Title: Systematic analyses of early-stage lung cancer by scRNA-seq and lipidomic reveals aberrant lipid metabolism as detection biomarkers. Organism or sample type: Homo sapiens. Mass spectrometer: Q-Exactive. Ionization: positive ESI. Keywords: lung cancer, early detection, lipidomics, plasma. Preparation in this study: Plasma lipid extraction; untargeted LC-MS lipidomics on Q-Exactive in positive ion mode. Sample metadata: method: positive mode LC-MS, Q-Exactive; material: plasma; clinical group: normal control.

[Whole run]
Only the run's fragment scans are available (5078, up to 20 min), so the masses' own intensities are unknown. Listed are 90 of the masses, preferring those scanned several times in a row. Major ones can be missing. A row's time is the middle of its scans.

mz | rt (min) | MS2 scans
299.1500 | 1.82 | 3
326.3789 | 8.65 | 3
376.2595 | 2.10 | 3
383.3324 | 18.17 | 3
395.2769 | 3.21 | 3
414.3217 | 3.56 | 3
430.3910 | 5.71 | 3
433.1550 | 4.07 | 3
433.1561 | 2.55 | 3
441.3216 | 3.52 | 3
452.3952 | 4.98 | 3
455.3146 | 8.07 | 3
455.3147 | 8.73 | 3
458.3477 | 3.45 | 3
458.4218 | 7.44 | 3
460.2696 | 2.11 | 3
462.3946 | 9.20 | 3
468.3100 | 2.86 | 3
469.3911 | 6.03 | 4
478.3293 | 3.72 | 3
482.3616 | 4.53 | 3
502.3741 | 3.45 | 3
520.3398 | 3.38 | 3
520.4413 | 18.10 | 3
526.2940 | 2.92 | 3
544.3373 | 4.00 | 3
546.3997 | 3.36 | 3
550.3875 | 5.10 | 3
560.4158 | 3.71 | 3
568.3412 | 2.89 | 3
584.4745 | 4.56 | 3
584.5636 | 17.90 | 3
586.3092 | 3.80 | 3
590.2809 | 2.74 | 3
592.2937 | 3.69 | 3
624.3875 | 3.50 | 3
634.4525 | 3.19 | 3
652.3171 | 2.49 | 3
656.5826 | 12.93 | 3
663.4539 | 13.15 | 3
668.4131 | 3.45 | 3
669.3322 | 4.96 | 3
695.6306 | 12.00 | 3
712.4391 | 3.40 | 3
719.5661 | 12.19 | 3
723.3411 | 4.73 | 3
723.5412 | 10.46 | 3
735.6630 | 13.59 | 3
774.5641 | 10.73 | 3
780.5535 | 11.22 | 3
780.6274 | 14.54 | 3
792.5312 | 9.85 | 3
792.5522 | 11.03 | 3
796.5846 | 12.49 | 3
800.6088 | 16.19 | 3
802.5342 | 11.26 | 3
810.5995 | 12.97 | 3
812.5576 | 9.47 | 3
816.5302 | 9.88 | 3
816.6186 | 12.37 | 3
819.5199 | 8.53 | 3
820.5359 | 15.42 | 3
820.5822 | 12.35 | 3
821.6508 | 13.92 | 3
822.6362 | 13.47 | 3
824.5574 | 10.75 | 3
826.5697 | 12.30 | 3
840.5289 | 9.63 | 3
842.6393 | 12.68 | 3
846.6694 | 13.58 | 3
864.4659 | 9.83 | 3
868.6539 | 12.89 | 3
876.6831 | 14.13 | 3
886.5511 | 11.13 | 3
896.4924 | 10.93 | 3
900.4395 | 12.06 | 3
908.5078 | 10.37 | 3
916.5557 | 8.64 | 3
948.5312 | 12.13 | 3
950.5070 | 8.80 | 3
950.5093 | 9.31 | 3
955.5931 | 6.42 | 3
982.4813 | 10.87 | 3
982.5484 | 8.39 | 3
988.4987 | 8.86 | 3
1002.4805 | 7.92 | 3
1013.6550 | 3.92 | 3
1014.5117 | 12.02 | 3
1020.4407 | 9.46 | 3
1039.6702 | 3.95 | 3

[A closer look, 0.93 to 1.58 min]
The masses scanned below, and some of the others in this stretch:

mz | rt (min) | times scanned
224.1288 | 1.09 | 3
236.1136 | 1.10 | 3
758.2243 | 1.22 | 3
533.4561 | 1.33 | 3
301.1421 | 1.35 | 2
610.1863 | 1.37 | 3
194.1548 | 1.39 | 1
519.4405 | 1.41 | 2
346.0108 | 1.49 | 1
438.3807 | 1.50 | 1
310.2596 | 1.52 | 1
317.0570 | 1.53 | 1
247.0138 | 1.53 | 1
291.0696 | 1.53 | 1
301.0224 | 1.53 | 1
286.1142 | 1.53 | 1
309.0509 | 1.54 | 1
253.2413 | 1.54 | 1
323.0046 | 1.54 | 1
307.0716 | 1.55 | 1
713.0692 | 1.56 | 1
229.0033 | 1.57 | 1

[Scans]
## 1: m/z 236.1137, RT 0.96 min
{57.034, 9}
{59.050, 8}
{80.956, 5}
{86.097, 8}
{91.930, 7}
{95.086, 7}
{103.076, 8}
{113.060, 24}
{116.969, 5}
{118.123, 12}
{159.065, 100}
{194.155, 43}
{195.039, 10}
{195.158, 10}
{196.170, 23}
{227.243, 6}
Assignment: Likely triacetin, CC(=O)OCC(COC(C)=O)OC(C)=O (C9H14O6, [M+NH4]+).
Assigned peaks: m/z 159.065 C7H11O4+ (C2H7NO2 lost); m/z 113.060 C6H9O2+; m/z 103.076 C5H11O2+; m/z 95.086 C7H11+; m/z 59.050 C3H7O+; m/z 57.034 C3H5O+
Structure candidates for C9H14O6 [M+NH4]+, most likely first: triacetin, CC(=O)OCC(COC(C)=O)OC(C)=O, p=70%; other, p=30%

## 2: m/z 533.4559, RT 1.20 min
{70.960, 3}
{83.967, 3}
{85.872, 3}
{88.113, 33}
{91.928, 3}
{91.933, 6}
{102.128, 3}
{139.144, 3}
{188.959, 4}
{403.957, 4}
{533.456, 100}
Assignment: Ion formula C32H62NaO4+; adduct and structure open. This ion alone may not settle the call.

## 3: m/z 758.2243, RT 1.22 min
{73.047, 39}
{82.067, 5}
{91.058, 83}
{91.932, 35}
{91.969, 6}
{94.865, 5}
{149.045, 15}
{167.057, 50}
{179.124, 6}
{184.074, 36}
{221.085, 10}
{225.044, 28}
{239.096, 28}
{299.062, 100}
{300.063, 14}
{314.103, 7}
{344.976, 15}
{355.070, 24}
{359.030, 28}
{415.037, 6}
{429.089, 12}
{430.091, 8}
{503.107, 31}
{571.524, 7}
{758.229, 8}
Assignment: Likely siloxane background ion.

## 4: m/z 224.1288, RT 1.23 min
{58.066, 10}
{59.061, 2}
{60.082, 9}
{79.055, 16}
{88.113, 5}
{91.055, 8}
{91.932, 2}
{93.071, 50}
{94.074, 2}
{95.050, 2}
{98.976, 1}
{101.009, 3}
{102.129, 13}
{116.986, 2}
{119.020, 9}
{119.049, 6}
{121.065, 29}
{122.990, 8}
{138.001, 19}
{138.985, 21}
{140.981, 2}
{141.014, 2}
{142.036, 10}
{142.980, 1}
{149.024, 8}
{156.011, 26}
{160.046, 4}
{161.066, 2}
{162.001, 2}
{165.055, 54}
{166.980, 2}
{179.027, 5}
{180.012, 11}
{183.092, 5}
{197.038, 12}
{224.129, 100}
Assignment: Tentative composition C12H18NO3+.
Assigned peaks: m/z 224.129 precursor; m/z 165.055 C9H9O3+ (C3H9N lost); m/z 121.065 C8H9O+; m/z 119.049 C8H7O+; m/z 93.071 C7H9+; m/z 91.055 C7H7+; m/z 88.113 C5H14N+; m/z 79.055 C6H7+; m/z 60.082 C3H10N+; m/z 58.066 C3H8N+

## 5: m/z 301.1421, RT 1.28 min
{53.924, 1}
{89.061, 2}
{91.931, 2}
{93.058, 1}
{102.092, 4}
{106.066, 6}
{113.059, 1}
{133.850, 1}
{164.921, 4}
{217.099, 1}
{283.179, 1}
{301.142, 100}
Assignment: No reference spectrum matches. No formula scored well. Low-mass fragments fit 106.066 C7H8N+, 89.061 C4H9O2+. Possible markers: 89.061 (polyethylene glycol unit).

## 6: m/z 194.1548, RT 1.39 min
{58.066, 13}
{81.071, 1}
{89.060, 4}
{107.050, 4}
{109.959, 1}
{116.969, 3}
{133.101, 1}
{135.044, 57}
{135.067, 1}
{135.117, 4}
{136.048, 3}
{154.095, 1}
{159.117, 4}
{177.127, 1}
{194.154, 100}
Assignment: C12H20NO+; most likely C12H19NO as [M+H]+. No structure assigned.

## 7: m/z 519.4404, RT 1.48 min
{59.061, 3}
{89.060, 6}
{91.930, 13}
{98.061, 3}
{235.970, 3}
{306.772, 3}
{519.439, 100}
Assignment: Tentative composition C31H60NaO4+. This ion alone may not settle the call.

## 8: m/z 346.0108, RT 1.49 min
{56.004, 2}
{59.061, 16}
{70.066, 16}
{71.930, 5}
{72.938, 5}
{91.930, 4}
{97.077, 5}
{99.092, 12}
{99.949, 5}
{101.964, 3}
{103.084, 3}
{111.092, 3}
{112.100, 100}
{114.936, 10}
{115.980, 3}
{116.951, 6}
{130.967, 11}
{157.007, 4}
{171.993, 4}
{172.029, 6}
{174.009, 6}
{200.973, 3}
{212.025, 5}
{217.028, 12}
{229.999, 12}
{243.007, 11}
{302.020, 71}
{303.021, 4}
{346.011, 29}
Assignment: Reads as iron adduct ion (FeC10H14N2O8+).

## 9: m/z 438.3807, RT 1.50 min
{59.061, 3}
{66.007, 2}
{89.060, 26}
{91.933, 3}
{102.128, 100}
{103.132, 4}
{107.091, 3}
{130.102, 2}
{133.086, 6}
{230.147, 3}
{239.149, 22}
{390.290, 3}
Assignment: Tentative composition C23H52NO6+. Class: Organooxygen compounds.
Assigned peaks: m/z 239.149 C10H23O6+

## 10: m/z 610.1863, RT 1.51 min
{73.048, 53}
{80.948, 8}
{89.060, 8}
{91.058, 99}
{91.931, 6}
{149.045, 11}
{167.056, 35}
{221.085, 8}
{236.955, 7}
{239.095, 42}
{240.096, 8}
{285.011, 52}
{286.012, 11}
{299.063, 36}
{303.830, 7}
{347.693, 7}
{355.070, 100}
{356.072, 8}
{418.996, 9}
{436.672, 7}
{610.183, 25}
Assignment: Likely siloxane background ion.

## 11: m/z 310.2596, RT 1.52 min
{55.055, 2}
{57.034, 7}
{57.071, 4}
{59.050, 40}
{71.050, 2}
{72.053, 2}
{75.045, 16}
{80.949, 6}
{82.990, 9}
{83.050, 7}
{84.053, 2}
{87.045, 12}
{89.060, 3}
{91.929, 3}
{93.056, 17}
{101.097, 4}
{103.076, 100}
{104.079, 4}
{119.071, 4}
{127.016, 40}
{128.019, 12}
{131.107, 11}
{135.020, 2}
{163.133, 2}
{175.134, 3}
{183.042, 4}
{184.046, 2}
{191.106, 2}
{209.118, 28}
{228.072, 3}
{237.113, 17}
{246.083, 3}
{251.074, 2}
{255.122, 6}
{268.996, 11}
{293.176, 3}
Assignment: C15H36NO5+; most likely C15H32O5 as [M+NH4]+. No structure assigned. Class: Organooxygen compounds. This scan alone may not settle the call.
Assigned peaks: m/z 131.107 C7H15O2+; m/z 103.076 C5H11O2+; m/z 93.056 C3H9O3+; m/z 87.045 C4H7O2+; m/z 83.050 C5H7O+; m/z 75.045 C3H7O2+; m/z 59.050 C3H7O+; m/z 57.034 C3H5O+
Structure candidates for C15H32O5 [M+NH4]+, most likely first: CCCCOCCOCCOCOCCOCCCC (in silico), p=17%; other, p=83%

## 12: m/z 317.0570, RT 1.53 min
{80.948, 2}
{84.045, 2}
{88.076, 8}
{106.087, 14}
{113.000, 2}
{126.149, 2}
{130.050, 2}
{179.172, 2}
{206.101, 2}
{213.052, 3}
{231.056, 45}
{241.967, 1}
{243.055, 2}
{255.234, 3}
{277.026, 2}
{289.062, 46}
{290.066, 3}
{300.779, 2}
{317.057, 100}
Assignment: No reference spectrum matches. No formula scored well. Precursor loses CO to 289.062, C3H2O3 to 231.056. Low-mass fragments fit 106.087 C4H12NO2+, 88.076 C4H10NO+.

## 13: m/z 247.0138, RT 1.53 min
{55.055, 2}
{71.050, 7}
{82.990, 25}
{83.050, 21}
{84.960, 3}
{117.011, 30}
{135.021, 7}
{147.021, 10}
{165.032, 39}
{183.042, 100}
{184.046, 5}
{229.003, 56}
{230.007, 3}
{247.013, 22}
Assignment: C5H13O7P2+; most likely C5H12O7P2 as [M+H]+. No structure assigned.
Assigned peaks: m/z 247.013 precursor; m/z 229.003 C5H11O6P2+ (H2O lost); m/z 165.032 C5H10O4P+ (H3O3P lost); m/z 147.021 C5H8O3P+; m/z 135.021 C4H8O3P+; m/z 83.050 C5H7O+; m/z 82.990 H4O3P+; m/z 71.050 C4H7O+

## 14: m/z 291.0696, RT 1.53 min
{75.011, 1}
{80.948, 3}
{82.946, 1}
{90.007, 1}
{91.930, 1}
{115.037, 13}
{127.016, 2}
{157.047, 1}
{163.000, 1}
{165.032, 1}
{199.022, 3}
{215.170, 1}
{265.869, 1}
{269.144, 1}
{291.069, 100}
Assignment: C9H16NaO9+; most likely C9H16O9 as [M+Na]+. No structure assigned.
Assigned peaks: m/z 291.069 precursor; m/z 199.022 C6H8NaO6+ (C3H8O3 lost); m/z 157.047 C5H10NaO4+; m/z 115.037 C3H8NaO3+
Structure candidates for C9H16O9 [M+Na]+, most likely first: O=C(O)C1OC(OCC(O)CO)C(O)C(O)C1O (in silico), p=9%; O=C(O)C1OC(OC(CO)CO)C(O)C(O)C1O (in silico), p=6%; other, p=85%

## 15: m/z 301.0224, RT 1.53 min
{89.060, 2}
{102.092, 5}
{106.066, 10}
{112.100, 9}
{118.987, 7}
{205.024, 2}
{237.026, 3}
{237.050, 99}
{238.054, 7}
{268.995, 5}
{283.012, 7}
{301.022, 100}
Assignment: C6H16NaO8P2+; most likely C6H16O8P2 as [M+Na]+. No structure assigned.

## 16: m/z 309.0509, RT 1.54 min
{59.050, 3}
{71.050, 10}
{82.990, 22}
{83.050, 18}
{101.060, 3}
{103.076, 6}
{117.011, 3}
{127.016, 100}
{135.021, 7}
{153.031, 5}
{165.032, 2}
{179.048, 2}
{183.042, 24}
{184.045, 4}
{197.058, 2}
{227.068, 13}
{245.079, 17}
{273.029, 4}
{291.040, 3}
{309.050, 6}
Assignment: Tentative composition C7H19O9P2+.
Assigned peaks: m/z 309.050 precursor; m/z 273.029 C7H15O7P2+ (2 H2O lost); m/z 227.068 C7H16O6P+ (H3O3P lost); m/z 183.042 C5H12O5P+; m/z 153.031 C4H10O4P+; m/z 135.021 C4H8O3P+; m/z 127.016 C2H8O4P+; m/z 103.076 C5H11O2+; m/z 83.050 C5H7O+; m/z 82.990 H4O3P+; m/z 71.050 C4H7O+
Structure candidates for C7H18O9P2 [M+H]+, most likely first: COP(=O)(OC)OCC(CO)(CO)COP(O)O (in silico), p=14%; other, p=86%

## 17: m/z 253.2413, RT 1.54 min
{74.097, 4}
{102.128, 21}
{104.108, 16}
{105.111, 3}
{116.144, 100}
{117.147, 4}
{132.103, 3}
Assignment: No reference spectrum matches. No formula scored well. Low-mass fragments fit 116.144 C7H18N+, 102.128 C6H16N+.

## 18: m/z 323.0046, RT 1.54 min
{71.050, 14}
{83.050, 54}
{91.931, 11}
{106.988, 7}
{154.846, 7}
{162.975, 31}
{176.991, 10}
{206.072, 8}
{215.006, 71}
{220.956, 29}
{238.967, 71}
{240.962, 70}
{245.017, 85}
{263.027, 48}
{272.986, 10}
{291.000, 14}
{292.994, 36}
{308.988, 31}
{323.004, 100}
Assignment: Elutes with scan 15, and the two masses fit one molecule, C6H16O8P2, as [M+Na]+ there and [M+2Na-H]+ here. From this scan alone: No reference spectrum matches. Tentative formulas, best first: C16H10Cl2FO2+ 0.12. Precursor loses CH2O to 292.994.

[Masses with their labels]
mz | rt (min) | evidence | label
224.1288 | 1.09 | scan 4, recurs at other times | tentatively C12H18NO3+ (perhaps background, or a peak's tail)
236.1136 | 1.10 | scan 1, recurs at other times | likely triacetin, C9H14O6 [M+NH4]+ (perhaps background, or a peak's tail)
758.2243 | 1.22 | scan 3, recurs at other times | probably a siloxane background ion (perhaps background, or a peak's tail)
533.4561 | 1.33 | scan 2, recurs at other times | probably C32H62NaO4+ (perhaps background, or a peak's tail)
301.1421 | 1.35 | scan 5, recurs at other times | unknown (perhaps background, or a peak's tail)
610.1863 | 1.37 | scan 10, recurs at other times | probably a siloxane background ion (perhaps background, or a peak's tail)
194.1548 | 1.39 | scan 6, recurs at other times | probably C12H19NO [M+H]+ (perhaps background, or a peak's tail)
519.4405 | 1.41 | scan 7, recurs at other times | tentatively C31H60NaO4+ (perhaps background, or a peak's tail)
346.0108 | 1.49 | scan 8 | probably an iron adduct ion
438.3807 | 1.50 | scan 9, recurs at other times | tentatively C23H52NO6+ (perhaps background, or a peak's tail)
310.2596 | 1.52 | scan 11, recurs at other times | probably C15H32O5 [M+NH4]+ (perhaps background, or a peak's tail)
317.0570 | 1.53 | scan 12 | unknown
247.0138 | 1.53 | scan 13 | probably C5H12O7P2 [M+H]+
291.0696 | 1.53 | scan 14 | probably C9H16O9 [M+Na]+
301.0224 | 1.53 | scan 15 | probably C6H16O8P2 [M+Na]+
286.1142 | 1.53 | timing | probably [M+NH4]+ of the molecule that gives 291.0696 (C9H16O9)
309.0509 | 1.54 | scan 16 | tentatively C7H19O9P2+
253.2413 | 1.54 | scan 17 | unknown
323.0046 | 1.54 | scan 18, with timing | probably [M+2Na-H]+ of the molecule that gives 301.0224 (C6H16O8P2)
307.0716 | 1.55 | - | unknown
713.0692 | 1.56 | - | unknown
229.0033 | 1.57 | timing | probably [M+H-H2O]+ of the molecule that gives 247.0138 (C5H12O7P2)

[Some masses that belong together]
- At 1.53 min, 2 masses probably come from one molecule, C5H12O7P2: 247.0138 [M+H]+ and 229.0033 [M+H-H2O]+.
- At 1.53 min, 2 masses probably come from one molecule, C9H16O9: 291.0696 [M+Na]+ and 286.1142 [M+NH4]+.
- At 1.53 min, 2 masses probably come from one molecule, C6H16O8P2: 301.0224 [M+Na]+ and 323.0046 [M+2Na-H]+.